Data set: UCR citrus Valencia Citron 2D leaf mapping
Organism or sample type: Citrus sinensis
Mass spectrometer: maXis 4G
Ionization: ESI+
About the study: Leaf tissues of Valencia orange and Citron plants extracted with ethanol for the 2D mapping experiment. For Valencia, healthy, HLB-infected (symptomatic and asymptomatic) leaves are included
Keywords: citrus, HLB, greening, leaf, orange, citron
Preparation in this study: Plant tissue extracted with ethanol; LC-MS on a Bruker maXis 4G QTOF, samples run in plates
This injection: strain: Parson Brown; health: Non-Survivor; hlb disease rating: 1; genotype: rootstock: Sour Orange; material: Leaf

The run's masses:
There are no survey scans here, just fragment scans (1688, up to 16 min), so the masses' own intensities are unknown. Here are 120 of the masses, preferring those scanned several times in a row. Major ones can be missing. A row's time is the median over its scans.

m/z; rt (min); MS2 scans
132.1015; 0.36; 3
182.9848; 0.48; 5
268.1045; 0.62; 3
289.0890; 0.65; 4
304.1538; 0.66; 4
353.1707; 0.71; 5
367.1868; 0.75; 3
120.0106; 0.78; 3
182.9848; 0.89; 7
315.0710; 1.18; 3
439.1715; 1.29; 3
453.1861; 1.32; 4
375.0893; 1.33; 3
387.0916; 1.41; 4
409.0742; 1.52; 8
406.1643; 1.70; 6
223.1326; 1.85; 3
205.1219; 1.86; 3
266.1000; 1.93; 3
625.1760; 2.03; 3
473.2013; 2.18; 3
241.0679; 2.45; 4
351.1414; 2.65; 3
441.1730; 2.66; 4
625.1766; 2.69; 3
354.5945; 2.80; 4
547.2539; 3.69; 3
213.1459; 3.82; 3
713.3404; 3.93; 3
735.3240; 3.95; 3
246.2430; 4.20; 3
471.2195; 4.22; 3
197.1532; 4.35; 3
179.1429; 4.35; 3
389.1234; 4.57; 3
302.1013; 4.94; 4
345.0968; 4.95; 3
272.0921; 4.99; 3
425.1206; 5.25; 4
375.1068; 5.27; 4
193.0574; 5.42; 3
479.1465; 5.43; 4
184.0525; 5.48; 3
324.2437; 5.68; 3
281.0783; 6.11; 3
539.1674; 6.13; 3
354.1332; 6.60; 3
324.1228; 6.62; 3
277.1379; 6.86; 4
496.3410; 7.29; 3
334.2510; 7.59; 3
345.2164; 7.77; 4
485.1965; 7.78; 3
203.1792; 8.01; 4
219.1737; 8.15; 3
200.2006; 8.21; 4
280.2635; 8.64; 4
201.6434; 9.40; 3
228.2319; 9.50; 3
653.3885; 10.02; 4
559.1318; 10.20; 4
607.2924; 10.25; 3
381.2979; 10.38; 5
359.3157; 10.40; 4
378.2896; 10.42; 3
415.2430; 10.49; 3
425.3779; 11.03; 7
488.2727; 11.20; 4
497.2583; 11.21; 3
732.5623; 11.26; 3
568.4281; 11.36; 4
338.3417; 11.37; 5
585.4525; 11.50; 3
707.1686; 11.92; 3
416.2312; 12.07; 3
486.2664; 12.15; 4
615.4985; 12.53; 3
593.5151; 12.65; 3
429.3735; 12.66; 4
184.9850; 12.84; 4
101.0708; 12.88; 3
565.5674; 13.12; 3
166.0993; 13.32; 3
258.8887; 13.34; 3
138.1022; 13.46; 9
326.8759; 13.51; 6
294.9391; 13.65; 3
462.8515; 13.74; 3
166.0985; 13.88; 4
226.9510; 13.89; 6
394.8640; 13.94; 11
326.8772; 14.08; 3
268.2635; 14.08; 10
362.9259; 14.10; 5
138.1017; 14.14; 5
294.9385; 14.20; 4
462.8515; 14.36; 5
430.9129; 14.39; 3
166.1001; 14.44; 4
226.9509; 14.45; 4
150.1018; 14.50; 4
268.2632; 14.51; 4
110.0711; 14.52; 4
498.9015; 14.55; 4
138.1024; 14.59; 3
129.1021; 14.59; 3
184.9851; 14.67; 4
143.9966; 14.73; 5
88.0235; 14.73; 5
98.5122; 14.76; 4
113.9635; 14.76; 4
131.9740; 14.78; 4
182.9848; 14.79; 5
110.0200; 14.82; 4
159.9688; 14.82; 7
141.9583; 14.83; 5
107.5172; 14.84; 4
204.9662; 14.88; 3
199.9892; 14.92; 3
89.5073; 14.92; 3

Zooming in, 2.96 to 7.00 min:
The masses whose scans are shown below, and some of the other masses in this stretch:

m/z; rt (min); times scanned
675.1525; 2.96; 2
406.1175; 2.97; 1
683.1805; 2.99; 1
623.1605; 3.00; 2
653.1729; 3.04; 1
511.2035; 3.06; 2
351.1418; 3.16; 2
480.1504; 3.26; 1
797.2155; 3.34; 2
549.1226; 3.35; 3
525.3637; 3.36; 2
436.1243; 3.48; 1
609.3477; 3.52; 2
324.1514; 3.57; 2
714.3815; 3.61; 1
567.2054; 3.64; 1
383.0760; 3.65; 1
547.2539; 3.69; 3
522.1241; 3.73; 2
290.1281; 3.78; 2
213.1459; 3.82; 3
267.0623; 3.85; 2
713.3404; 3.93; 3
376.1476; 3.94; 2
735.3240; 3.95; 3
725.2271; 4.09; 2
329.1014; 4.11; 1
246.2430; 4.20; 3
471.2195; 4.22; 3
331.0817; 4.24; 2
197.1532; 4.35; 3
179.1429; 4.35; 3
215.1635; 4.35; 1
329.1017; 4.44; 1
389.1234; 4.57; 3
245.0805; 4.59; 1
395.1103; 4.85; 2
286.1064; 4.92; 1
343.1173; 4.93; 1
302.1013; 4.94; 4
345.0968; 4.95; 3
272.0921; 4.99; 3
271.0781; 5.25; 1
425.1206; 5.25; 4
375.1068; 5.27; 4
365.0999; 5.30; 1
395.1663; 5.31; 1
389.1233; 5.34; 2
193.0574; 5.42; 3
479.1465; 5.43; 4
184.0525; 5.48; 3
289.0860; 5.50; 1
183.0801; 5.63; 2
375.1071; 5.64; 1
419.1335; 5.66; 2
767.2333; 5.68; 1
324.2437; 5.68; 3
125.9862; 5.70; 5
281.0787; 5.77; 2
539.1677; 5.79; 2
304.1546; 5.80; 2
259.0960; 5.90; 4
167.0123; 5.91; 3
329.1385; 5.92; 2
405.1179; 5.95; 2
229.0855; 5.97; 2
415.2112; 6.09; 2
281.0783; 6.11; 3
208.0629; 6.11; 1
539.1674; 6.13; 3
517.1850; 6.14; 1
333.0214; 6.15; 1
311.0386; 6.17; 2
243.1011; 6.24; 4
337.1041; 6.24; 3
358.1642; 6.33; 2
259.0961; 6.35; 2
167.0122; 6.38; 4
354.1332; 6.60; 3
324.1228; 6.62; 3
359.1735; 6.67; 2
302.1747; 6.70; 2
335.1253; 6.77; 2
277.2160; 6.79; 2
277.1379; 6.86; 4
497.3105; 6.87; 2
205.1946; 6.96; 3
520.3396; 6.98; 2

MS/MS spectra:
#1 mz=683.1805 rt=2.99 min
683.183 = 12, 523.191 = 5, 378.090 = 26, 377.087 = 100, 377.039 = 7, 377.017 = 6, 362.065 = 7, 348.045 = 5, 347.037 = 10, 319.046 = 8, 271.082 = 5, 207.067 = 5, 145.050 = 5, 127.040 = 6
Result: Ion C30H35O18+, likely [M+H]+ of C30H34O18; structure open. Confidence 0.90.
Fragment ions: 127.040 C6H7O3+ | 145.050 C6H9O4+ | 271.082 C12H15O7+ | 319.046 C15H11O8+ | 347.037 C16H11O9+ | 377.087 C18H17O9+ | 683.183 precursor

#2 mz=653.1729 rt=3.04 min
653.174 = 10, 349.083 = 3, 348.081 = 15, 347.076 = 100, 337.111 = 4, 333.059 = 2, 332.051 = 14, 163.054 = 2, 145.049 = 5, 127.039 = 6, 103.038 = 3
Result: Composition C29H33O17+; not identified further. Confidence 1.00.
Fragment ions: 127.039 C6H7O3+ | 145.049 C6H9O4+ | 347.076 C17H15O8+ | 653.174 precursor

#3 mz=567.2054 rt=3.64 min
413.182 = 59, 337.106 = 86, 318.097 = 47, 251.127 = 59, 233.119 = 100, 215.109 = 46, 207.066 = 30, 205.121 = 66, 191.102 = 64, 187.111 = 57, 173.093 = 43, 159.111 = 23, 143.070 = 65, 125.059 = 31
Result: No confident match or formula.

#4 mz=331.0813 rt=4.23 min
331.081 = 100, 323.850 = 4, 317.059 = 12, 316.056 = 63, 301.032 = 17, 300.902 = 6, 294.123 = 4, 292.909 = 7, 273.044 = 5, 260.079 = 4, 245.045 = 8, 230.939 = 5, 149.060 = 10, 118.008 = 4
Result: Composition C17H15O7+; not identified further. Confidence 0.99. Class: Flavonoids.
Fragment ions: 149.060 C9H9O2+ | 245.045 C13H9O5+ | 301.032 C15H9O7+ | 331.081 precursor

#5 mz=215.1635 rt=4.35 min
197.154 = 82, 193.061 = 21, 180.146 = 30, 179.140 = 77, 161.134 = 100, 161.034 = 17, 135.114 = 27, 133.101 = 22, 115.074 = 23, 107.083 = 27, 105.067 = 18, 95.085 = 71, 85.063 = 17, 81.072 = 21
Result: Composition C12H23O3+; not identified further. Confidence 0.98.
Fragment ions: 85.063 C5H9O+ | 95.085 C7H11+ | 115.074 C6H11O2+ | 133.101 C10H13+ | 161.134 C12H17+ | 197.154 C12H21O2+

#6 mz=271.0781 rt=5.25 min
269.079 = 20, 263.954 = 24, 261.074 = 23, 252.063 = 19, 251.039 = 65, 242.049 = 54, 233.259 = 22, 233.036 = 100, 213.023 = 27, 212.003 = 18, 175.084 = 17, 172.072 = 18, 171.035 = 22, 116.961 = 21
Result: Losses from the precursor: C3H9N to 212.003.

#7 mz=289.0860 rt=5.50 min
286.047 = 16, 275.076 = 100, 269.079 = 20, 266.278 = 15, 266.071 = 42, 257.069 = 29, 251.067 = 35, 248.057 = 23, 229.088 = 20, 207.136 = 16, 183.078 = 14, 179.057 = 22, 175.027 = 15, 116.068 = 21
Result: Losses from the precursor: HF to 269.079.

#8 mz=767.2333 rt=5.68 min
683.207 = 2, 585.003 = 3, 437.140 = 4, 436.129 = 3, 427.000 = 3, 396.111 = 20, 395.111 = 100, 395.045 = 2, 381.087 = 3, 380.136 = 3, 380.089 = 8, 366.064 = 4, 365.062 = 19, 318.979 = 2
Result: Composition C40H40NaO14+; not identified further. Confidence 1.00. Class: Flavonoids.

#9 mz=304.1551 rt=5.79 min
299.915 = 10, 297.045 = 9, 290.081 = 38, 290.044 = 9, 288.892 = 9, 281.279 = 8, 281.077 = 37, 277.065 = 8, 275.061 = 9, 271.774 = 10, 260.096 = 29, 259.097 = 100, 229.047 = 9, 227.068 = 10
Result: Best ion formula, uncertain: C17H22NO4+. A better scan would help confirm this. Much of the strong signal is not assigned to this ion.

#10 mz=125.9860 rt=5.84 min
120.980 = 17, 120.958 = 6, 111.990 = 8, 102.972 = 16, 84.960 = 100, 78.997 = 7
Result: Probably not a sample metabolite as such: calcium adduct ion, CaC3H4NO2+. Confidence 0.65.

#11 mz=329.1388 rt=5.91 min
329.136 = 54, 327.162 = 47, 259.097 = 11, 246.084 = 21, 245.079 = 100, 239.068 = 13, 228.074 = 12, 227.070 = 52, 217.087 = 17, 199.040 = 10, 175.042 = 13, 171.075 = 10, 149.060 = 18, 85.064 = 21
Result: Ion C19H21O5+, likely [M+H]+ of C19H20O5; structure open. Confidence 0.83. Class: Coumarins and derivatives.
Fragment ions: 85.064 C5H9O+ | 149.060 C9H9O2+ | 199.040 C12H7O3+ | 217.087 C13H13O3+ | 227.070 C14H11O3+ | 239.068 C15H11O3+ | 245.079 C14H13O4+ | 259.097 C15H15O4+ | 329.136 precursor

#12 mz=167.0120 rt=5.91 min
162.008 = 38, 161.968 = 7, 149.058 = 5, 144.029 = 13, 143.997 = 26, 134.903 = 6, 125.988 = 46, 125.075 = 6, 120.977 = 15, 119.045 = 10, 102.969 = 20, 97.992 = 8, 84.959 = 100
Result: Likely inorganic or metal-containing ion. Confidence 0.80.

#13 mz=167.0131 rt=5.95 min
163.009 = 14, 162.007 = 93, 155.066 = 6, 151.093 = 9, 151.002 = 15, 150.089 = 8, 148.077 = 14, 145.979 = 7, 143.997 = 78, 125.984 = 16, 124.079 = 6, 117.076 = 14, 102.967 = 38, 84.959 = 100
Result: Probably not a sample metabolite as such: calcium adduct ion, CaC5H7N2O2+. Confidence 0.86.

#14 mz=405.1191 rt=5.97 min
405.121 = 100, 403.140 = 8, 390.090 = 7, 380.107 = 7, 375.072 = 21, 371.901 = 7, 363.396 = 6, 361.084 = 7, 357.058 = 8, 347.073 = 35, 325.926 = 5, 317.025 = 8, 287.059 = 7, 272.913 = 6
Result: Ion C20H21O9+, likely [M+H]+ of C20H20O9; structure open.

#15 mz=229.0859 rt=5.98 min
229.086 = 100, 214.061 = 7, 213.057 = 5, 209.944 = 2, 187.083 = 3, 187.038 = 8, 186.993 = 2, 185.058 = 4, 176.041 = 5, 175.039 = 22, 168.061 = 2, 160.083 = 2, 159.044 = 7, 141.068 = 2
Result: Composition C14H13O3+; not identified further. A better scan would help confirm this. Confidence 0.97.
Fragment ions: 159.044 C10H7O2+ | 175.039 C10H7O3+ | 185.058 C12H9O2+ | 187.038 C11H7O3+ | 229.086 precursor

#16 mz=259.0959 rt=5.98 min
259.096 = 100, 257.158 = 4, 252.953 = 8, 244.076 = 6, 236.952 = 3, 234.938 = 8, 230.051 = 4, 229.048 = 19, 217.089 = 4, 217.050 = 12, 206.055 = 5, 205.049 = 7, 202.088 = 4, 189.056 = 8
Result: Ion C15H15O4+, likely [M+H]+ of C15H14O4; structure open.

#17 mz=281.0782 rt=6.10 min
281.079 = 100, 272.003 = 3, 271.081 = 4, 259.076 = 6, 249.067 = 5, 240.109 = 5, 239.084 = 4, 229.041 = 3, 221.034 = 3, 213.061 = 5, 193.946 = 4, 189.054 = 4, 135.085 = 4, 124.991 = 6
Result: Composition C15H14NaO4+; not identified further. Another ion of the same compound would help confirm this.

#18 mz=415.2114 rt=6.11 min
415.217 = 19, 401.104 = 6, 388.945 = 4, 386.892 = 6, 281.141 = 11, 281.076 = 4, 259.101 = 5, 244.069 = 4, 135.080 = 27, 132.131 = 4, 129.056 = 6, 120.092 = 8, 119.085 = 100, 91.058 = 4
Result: Ion C24H31O6+, likely [M+H]+ of C24H30O6; structure open. Confidence 0.82.
Fragment ions: 119.085 C9H11+ | 135.080 C9H11O+

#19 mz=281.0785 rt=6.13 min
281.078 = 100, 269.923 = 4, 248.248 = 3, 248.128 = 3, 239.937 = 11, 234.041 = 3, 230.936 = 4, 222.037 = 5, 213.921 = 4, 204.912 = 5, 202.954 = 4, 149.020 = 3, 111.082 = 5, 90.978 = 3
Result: Composition C15H14NaO4+; not identified further. Another ion of the same compound would help confirm this.

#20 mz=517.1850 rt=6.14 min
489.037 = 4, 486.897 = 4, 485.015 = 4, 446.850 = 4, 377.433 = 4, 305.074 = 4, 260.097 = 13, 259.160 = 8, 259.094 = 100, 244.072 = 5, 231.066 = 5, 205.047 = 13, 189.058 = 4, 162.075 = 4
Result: Best ion formula, uncertain: C30H29O8+. Confidence 0.84.
Fragment ions: 231.066 C13H11O4+ | 259.094 C15H15O4+

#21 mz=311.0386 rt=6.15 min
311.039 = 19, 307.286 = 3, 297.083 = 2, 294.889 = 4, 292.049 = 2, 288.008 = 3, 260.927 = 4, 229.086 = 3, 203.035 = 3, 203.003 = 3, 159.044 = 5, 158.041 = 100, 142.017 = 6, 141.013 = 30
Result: [M+H]+ of C14H9ClF2N2O2, probably Diflubenzuron, O=C(NC(=O)c1c(F)cccc1F)Nc1ccc(Cl)cc1. Confidence 0.90. Class: Benzene and substituted derivatives.
Chance of each structure for C14H9ClF2N2O2 [M+H]+: Diflubenzuron, O=C(NC(=O)c1c(F)cccc1F)Nc1ccc(Cl)cc1 0.90 | something else 0.10

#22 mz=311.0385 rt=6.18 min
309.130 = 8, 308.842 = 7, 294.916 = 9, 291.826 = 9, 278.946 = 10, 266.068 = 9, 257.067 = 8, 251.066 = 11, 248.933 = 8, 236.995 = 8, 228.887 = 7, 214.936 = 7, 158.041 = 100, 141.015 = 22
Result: Tentatively Diflubenzuron, O=C(NC(=O)c1c(F)cccc1F)Nc1ccc(Cl)cc1 (C14H9ClF2N2O2, [M+H]+). Confidence 0.61. Class: Benzene and substituted derivatives.
Chance of each structure for C14H9ClF2N2O2 [M+H]+: Diflubenzuron, O=C(NC(=O)c1c(F)cccc1F)Nc1ccc(Cl)cc1 0.61 | N-[(4-chlorophenyl)carbamoyl]-2,4-difluorobenzamide, O=C(NC(=O)c1ccc(F)cc1F)Nc1ccc(Cl)cc1 0.06 | N-[(4-chlorophenyl)carbamoyl]-2,5-difluorobenzamide, O=C(NC(=O)c1cc(F)ccc1F)Nc1ccc(Cl)cc1 0.04 | something else 0.29

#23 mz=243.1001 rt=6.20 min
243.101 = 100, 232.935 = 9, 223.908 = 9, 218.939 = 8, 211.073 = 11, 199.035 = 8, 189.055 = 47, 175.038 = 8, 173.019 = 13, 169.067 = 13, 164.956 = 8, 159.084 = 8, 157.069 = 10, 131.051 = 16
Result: Composition C15H15O3+; not identified further. A better scan would help confirm this.

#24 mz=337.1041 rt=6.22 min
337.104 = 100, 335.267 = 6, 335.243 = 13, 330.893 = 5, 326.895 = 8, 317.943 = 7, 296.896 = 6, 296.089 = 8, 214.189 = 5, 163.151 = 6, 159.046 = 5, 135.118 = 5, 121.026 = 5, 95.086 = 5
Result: Small ions: 135.118 C10H15+, 95.086 C7H11+.

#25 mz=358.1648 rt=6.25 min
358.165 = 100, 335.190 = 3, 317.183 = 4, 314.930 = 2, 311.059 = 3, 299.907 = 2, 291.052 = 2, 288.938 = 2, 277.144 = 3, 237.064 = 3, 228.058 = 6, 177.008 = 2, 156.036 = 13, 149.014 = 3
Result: Best ion formula, uncertain: C20H24NO5+. A better scan would help confirm this.

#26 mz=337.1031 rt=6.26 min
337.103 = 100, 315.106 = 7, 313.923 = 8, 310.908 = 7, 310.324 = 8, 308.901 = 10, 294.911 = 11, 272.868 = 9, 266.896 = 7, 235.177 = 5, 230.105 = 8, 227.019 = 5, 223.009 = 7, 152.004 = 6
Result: Best ion formula, uncertain: C18H18NaO5+. Another ion of the same compound would help confirm this.

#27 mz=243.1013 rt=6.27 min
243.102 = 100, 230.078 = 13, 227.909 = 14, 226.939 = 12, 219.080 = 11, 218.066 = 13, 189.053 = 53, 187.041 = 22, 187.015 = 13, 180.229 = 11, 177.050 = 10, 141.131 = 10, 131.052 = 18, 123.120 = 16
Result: Best ion formula, uncertain: C15H15O3+. Much of the strong signal is not assigned to this ion.

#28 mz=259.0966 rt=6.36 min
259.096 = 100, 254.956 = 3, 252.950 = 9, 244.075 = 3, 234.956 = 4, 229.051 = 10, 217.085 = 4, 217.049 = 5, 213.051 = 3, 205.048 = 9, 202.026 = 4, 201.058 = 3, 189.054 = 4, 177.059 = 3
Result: Composition C15H15O4+; not identified further.

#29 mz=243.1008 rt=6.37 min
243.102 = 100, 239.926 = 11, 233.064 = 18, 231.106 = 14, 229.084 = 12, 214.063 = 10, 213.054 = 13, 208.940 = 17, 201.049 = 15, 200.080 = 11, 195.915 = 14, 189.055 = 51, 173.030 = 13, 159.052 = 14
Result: Best ion formula, uncertain: C15H15O3+.

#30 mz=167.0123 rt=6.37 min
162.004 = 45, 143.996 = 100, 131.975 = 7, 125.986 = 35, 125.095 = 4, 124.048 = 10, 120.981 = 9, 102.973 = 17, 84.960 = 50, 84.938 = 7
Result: Likely inorganic or metal-containing ion. Confidence 0.80.

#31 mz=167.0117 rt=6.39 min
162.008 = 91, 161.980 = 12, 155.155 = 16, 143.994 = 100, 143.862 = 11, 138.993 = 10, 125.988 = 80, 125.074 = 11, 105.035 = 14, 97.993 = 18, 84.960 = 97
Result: Probably not a sample metabolite as such: calcium adduct ion, CaC5H7N2O2+. A better scan would help confirm this. Confidence 0.83.

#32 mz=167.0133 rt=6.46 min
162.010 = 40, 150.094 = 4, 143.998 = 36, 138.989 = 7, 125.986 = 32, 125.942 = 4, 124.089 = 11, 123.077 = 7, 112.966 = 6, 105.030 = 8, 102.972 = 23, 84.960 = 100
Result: Likely inorganic or metal-containing ion. Confidence 0.80.

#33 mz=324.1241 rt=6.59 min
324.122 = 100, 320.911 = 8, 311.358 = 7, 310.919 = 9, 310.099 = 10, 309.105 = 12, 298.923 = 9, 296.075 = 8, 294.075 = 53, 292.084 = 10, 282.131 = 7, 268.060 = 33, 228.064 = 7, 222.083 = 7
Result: Best ion formula, uncertain: C19H18NO4+.

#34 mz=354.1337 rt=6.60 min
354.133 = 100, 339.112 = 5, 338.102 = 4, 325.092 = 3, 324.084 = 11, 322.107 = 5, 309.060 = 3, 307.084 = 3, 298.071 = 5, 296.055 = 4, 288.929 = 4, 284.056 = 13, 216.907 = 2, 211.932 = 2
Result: Best ion formula, uncertain: C20H20NO5+. Confidence 0.87.
Fragment ions: 284.056 C15H10NO5+ | 296.055 C16H10NO5+ | 298.071 C16H12NO5+ | 322.107 C19H16NO4+ | 324.084 C18H14NO5+ | 338.102 C19H16NO5+ | 354.133 precursor

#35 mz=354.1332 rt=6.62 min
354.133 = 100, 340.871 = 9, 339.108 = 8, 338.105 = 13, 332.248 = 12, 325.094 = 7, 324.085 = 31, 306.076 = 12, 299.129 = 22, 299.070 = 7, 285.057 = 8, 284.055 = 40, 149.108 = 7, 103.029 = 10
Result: Best ion formula, uncertain: C20H20NO5+.

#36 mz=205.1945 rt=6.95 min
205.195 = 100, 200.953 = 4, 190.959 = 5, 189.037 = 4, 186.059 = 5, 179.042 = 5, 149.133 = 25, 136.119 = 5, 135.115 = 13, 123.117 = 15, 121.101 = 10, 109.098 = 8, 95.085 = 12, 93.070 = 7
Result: Composition C15H25+; not identified further. Confidence 1.00.
Fragment ions: 93.070 C7H9+ | 95.085 C7H11+ | 121.101 C9H13+ | 123.117 C9H15+ | 149.133 C11H17+ | 205.195 precursor

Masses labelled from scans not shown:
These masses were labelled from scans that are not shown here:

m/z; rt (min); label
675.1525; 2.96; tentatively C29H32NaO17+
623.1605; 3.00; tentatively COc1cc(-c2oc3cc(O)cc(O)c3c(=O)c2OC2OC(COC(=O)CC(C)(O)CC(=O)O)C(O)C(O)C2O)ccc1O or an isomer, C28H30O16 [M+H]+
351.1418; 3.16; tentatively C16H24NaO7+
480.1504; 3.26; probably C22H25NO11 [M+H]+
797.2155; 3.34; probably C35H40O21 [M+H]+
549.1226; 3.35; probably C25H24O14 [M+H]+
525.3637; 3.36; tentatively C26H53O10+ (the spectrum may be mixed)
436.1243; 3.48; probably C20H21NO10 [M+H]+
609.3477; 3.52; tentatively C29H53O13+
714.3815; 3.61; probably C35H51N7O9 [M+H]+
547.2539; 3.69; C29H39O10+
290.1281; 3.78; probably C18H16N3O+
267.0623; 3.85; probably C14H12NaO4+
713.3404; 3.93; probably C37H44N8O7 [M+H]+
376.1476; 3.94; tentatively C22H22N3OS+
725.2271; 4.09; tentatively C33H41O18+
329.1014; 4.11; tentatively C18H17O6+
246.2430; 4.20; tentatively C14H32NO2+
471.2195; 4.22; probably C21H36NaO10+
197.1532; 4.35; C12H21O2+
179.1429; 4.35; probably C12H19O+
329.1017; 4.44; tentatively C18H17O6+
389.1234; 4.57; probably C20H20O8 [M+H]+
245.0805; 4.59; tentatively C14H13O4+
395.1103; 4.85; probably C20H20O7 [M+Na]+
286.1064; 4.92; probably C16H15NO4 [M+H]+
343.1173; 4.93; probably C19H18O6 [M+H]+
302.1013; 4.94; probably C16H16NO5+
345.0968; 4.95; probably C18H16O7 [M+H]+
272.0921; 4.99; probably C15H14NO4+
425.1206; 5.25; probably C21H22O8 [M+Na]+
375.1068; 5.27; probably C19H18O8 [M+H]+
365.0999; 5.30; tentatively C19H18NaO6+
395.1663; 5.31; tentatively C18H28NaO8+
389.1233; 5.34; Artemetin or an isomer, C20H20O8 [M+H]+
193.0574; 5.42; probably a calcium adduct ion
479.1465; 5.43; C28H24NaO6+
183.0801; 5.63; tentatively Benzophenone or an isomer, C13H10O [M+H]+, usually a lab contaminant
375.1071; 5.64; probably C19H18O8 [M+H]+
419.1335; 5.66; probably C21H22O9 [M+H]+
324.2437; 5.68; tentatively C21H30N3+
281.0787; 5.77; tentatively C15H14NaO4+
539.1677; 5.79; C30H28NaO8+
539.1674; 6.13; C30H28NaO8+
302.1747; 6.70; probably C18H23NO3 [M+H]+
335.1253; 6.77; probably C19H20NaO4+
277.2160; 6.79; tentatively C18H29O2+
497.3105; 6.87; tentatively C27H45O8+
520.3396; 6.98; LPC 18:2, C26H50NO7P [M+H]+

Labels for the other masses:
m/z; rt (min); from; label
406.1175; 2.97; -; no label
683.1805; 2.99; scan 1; probably C30H34O18 [M+H]+
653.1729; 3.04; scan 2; C29H33O17+
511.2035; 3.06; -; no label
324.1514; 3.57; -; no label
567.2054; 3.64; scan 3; no label
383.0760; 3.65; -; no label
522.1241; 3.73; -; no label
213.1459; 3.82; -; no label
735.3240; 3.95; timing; probably [M+Na]+ of the molecule that gives 713.3404 (C37H44N8O7)
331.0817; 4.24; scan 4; C17H15O7+
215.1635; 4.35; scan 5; C12H23O3+
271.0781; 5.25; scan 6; no label
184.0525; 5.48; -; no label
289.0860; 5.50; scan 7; no label
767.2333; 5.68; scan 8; C40H40NaO14+
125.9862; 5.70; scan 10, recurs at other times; probably a calcium adduct ion (perhaps background, or a peak's tail)
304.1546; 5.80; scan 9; tentatively C17H22NO4+ (the spectrum may be mixed)
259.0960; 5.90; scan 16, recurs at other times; probably C15H14O4 [M+H]+ (perhaps background, or a peak's tail)
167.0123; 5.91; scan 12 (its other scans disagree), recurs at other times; probably an inorganic or metal-containing ion (perhaps background, or a peak's tail)
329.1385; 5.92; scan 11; probably C19H20O5 [M+H]+
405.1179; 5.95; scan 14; probably C20H20O9 [M+H]+
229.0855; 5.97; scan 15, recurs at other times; probably C14H13O3+ (perhaps background, or a peak's tail)
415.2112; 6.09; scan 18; probably C24H30O6 [M+H]+
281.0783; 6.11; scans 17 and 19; probably C15H14NaO4+
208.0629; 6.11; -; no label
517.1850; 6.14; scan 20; tentatively C30H29O8+
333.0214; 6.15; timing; probably [M+Na]+ of the molecule that gives 311.0386 (likely Diflubenzuron)
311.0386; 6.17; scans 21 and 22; likely Diflubenzuron, C14H9ClF2N2O2 [M+H]+
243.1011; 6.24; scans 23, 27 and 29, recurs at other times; probably C15H15O3+ (perhaps background, or a peak's tail)
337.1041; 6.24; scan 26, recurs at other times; tentatively C18H18NaO5+ (perhaps background, or a peak's tail)
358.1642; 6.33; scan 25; tentatively C20H24NO5+
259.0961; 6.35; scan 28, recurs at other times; probably C15H15O4+ (perhaps background, or a peak's tail)
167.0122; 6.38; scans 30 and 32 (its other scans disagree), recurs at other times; probably an inorganic or metal-containing ion (perhaps background, or a peak's tail)
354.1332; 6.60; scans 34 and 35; tentatively C20H20NO5+
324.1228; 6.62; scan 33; tentatively C19H18NO4+
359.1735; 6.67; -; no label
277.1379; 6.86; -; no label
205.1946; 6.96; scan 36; C15H25+

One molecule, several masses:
- At 3.93 min, 2 masses probably come from one molecule, C37H44N8O7: 713.3404 [M+H]+ and 735.3240 [M+Na]+.
- At 6.17 min, 2 masses probably come from one molecule, likely Diflubenzuron (C14H9ClF2N2O2): 311.0386 [M+H]+ and 333.0214 [M+Na]+.